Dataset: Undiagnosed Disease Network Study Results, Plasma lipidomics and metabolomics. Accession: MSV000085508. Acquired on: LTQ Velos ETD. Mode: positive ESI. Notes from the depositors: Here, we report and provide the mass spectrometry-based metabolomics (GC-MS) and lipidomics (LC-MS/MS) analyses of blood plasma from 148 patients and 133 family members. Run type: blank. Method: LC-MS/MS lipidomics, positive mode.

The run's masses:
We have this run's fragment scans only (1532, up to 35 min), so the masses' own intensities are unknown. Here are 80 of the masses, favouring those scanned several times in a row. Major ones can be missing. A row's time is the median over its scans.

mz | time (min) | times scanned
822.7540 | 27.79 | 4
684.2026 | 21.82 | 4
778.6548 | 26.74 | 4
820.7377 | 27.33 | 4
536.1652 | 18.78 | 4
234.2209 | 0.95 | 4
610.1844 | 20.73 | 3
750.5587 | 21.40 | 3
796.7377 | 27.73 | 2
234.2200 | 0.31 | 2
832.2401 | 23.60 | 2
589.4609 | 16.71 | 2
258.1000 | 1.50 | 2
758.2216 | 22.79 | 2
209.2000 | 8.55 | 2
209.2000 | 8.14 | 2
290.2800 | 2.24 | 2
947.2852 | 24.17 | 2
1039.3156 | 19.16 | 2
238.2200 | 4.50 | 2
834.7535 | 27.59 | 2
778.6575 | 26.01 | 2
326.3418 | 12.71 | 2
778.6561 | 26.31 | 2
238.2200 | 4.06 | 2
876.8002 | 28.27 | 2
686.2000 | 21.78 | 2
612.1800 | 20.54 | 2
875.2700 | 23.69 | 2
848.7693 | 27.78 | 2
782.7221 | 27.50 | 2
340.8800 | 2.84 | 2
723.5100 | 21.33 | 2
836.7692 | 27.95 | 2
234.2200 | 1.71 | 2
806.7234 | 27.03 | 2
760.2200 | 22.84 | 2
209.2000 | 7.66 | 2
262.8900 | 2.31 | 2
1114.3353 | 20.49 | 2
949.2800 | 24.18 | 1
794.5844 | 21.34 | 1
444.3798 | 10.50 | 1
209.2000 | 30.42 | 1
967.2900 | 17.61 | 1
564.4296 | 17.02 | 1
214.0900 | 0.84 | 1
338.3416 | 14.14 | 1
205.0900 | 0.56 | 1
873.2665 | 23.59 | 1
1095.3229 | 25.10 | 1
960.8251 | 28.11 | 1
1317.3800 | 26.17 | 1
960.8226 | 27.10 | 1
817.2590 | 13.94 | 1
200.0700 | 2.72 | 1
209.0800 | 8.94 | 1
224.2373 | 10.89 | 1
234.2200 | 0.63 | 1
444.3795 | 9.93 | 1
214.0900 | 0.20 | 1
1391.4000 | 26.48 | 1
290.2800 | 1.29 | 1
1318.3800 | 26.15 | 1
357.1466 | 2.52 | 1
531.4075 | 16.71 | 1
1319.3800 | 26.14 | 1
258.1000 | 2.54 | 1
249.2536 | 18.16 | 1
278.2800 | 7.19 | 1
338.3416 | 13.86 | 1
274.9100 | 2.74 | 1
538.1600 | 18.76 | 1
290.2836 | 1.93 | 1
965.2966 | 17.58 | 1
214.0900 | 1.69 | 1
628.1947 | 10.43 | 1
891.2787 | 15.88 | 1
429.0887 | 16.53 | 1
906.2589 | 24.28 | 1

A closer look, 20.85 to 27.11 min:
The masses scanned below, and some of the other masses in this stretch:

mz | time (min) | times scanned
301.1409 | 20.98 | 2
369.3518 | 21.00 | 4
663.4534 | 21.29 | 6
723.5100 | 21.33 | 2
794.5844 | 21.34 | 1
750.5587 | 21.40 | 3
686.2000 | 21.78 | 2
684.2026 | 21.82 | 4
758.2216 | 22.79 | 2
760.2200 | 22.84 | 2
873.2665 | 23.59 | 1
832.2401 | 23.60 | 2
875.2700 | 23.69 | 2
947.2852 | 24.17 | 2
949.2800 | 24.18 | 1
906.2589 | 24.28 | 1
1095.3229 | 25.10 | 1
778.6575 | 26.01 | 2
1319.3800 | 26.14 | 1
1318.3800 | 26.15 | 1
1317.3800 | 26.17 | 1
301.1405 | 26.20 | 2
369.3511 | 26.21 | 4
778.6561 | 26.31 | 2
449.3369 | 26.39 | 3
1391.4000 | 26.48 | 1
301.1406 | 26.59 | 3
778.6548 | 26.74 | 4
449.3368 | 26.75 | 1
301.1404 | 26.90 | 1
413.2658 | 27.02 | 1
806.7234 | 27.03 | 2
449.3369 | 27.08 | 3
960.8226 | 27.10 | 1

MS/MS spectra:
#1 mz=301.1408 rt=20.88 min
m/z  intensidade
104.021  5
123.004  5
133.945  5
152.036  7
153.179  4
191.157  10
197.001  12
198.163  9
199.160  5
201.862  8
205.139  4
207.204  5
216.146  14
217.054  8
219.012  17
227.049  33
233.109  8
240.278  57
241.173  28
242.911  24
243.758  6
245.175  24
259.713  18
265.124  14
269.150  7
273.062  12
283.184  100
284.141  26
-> The ion is C16H22NaO4+. Another ion of the same compound would help confirm this. Much of the strong signal is not assigned to this ion.

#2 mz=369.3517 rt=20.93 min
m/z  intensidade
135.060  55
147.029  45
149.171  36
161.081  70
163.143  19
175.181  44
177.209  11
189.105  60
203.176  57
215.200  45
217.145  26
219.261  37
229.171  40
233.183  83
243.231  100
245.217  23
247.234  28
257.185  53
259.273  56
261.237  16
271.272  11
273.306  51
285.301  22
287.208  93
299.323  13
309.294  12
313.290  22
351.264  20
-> The ion is C27H45+. This scan alone may not settle the call. Much of the strong signal is not assigned to this ion.

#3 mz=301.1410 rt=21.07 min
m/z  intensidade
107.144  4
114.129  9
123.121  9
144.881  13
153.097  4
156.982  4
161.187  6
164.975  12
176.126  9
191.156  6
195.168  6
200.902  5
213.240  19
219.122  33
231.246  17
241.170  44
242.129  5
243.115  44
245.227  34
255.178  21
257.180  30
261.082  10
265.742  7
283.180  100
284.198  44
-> The ion is C16H22NaO4+. Another ion of the same compound would help confirm this. Much of the strong signal is not assigned to this ion.

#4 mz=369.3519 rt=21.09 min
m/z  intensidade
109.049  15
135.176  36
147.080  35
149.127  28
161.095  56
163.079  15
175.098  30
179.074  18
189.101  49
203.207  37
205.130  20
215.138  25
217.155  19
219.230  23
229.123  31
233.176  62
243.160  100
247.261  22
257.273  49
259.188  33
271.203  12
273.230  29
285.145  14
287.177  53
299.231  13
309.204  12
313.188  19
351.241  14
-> The ion is C27H45+. This scan alone may not settle the call. Much of the strong signal is not assigned to this ion.

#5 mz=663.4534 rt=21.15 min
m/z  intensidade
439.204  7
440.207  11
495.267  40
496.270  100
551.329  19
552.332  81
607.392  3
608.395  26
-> [M+H]+ of C42H63O4P, probably Tris(2,4-di-tert-butylphenyl)phosphate, CC(C)(C)c1ccc(OP(=O)(Oc2ccc(C(C)(C)C)cc2C(C)(C)C)Oc2ccc(C(C)(C)C)cc2C(C)(C)C)c(C(C)(C)C)c1.

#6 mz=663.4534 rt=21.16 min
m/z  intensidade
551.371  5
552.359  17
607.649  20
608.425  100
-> The ion is C42H64O4P+. This scan alone may not settle the call.

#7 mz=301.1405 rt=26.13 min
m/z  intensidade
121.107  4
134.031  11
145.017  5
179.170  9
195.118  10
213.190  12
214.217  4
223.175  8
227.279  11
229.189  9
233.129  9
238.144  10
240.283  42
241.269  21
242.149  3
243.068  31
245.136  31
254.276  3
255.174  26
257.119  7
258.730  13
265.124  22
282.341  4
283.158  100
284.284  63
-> Best ion formula, uncertain: C16H22NaO4+. This scan alone may not settle the call. Much of the strong signal is not assigned to this ion.

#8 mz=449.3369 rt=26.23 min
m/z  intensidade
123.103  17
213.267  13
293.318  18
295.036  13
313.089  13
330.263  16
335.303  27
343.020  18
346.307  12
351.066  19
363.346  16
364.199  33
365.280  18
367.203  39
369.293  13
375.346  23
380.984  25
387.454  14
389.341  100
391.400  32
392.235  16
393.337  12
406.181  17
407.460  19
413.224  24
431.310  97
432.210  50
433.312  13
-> Best ion formula, uncertain: C26H45N2O4+. Much of the strong signal is not assigned to this ion.

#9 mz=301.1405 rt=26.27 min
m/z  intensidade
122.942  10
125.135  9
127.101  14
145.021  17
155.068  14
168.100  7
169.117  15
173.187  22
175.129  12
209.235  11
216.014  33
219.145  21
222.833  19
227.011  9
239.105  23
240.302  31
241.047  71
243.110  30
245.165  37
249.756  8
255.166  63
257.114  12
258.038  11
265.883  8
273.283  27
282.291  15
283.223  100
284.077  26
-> Best ion formula, uncertain: C16H22NaO4+. This scan alone may not settle the call. Much of the strong signal is not assigned to this ion.

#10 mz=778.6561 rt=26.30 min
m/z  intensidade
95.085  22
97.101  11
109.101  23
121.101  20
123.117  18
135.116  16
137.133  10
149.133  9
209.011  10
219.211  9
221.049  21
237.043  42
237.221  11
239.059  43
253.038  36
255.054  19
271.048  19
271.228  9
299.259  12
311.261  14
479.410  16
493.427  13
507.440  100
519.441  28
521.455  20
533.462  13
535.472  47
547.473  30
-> Fragments with one fitting formula: 149.133 C11H17+, 137.133 C10H17+, 135.116 C10H15+, 123.117 C9H15+, 121.101 C9H13+, 109.101 C8H13+, 97.101 C7H13+, 95.085 C7H11+.

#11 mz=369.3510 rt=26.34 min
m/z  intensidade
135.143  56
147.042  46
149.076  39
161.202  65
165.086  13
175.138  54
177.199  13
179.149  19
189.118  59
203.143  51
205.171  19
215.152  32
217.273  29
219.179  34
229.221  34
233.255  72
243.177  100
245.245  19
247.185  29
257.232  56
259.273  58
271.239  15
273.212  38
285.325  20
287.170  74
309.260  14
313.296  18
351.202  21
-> The ion is C27H45+. This scan alone may not settle the call. Much of the strong signal is not assigned to this ion.

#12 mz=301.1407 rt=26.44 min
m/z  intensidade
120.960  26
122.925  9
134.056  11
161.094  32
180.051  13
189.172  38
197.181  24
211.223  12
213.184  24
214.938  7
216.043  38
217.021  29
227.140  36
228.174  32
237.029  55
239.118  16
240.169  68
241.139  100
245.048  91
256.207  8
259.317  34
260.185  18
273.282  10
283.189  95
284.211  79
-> Best ion formula, uncertain: C16H22NaO4+. This scan alone may not settle the call. Much of the strong signal is not assigned to this ion.

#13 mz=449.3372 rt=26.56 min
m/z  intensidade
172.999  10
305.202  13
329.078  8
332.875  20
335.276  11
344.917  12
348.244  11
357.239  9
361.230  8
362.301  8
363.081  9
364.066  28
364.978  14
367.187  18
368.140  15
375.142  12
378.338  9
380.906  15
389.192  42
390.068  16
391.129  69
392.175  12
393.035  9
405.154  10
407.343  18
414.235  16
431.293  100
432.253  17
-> Best ion formula, uncertain: C26H45N2O4+. This scan alone may not settle the call. Much of the strong signal is not assigned to this ion.

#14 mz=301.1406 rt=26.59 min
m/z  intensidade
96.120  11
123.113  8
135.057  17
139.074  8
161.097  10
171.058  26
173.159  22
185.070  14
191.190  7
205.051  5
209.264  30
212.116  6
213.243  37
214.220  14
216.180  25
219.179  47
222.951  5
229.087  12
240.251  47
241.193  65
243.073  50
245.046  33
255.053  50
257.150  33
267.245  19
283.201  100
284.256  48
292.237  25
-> The ion is C16H22NaO4+. Another ion of the same compound would help confirm this. Much of the strong signal is not assigned to this ion.

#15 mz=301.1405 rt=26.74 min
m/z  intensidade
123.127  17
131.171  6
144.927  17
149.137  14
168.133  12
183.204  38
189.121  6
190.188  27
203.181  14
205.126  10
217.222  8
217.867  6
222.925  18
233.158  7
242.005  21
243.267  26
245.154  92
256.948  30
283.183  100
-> The ion is C16H22NaO4+. Another ion of the same compound would help confirm this.

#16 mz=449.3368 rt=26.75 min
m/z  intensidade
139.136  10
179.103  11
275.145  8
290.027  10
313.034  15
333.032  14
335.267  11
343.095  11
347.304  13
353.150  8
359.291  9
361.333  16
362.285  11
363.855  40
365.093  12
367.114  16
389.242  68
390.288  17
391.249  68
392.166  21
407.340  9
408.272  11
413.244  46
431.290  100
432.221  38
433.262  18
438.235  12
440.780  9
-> Best ion formula, uncertain: C26H45N2O4+. This scan alone may not settle the call. Much of the strong signal is not assigned to this ion.

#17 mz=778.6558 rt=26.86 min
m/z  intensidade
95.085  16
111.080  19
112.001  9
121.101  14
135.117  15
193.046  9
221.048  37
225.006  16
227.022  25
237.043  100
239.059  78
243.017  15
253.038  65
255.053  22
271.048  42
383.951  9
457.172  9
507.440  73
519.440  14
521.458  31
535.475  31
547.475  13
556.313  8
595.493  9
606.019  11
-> Fragments with one fitting formula: 135.117 C10H15+, 121.101 C9H13+, 111.080 C7H11O+, 95.085 C7H11+.

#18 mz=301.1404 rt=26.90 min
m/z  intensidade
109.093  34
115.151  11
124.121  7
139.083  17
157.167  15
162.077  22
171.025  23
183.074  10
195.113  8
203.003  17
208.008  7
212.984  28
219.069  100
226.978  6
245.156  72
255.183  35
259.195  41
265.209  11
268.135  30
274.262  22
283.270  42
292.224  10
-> Best ion formula, uncertain: C16H22NaO4+. Another ion of the same compound would help confirm this.

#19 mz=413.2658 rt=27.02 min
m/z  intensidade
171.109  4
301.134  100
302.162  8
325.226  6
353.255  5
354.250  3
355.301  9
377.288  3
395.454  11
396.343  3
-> Best ion formula, uncertain: C24H38NaO4+.

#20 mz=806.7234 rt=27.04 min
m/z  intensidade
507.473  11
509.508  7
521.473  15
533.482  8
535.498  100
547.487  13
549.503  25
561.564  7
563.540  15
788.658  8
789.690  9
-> Best ion formula, uncertain: C50H96NO6+.

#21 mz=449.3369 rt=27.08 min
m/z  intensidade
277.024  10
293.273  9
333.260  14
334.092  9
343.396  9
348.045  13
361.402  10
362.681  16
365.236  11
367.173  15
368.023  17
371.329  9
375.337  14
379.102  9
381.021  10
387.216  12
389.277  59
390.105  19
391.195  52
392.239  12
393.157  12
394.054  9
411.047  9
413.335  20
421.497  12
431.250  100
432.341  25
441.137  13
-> Best ion formula, uncertain: C26H45N2O4+. This scan alone may not settle the call. Much of the strong signal is not assigned to this ion.

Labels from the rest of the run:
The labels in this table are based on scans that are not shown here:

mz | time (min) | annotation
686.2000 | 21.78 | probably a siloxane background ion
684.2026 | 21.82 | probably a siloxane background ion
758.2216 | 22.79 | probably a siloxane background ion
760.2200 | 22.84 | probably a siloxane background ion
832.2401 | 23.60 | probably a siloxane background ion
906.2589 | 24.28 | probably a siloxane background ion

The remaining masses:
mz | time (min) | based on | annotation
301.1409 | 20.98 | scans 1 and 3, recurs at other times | probably C16H22NaO4+ (the spectrum may be mixed) (perhaps background, or a peak's tail)
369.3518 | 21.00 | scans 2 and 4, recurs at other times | probably C27H45+ (the spectrum may be mixed) (perhaps background, or a peak's tail)
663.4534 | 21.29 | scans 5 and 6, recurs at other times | likely Tris(2,4-di-tert-butylphenyl)phosphate, C42H63O4P [M+H]+, usually a lab contaminant (perhaps background, or a peak's tail)
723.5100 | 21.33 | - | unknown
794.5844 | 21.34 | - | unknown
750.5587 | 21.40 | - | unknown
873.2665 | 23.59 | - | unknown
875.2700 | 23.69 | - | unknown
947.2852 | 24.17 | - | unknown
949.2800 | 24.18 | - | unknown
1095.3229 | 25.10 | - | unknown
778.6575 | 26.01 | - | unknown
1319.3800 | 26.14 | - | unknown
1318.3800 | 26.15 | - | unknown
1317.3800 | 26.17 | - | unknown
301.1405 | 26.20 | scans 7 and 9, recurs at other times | tentatively C16H22NaO4+ (the spectrum may be mixed) (perhaps background, or a peak's tail)
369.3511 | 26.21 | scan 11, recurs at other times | probably C27H45+ (the spectrum may be mixed) (perhaps background, or a peak's tail)
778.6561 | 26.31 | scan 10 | unknown
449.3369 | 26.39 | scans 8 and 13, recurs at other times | tentatively C26H45N2O4+ (the spectrum may be mixed) (perhaps background, or a peak's tail)
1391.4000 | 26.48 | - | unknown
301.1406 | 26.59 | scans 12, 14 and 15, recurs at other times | tentatively C16H22NaO4+ (the spectrum may be mixed) (perhaps background, or a peak's tail)
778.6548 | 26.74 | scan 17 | unknown
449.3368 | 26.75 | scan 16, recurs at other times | tentatively C26H45N2O4+ (the spectrum may be mixed) (perhaps background, or a peak's tail)
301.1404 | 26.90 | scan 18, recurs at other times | tentatively C16H22NaO4+ (perhaps background, or a peak's tail)
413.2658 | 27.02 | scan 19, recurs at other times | tentatively C24H38NaO4+ (perhaps background, or a peak's tail)
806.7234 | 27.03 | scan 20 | tentatively C50H96NO6+
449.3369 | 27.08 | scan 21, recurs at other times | tentatively C26H45N2O4+ (the spectrum may be mixed) (perhaps background, or a peak's tail)
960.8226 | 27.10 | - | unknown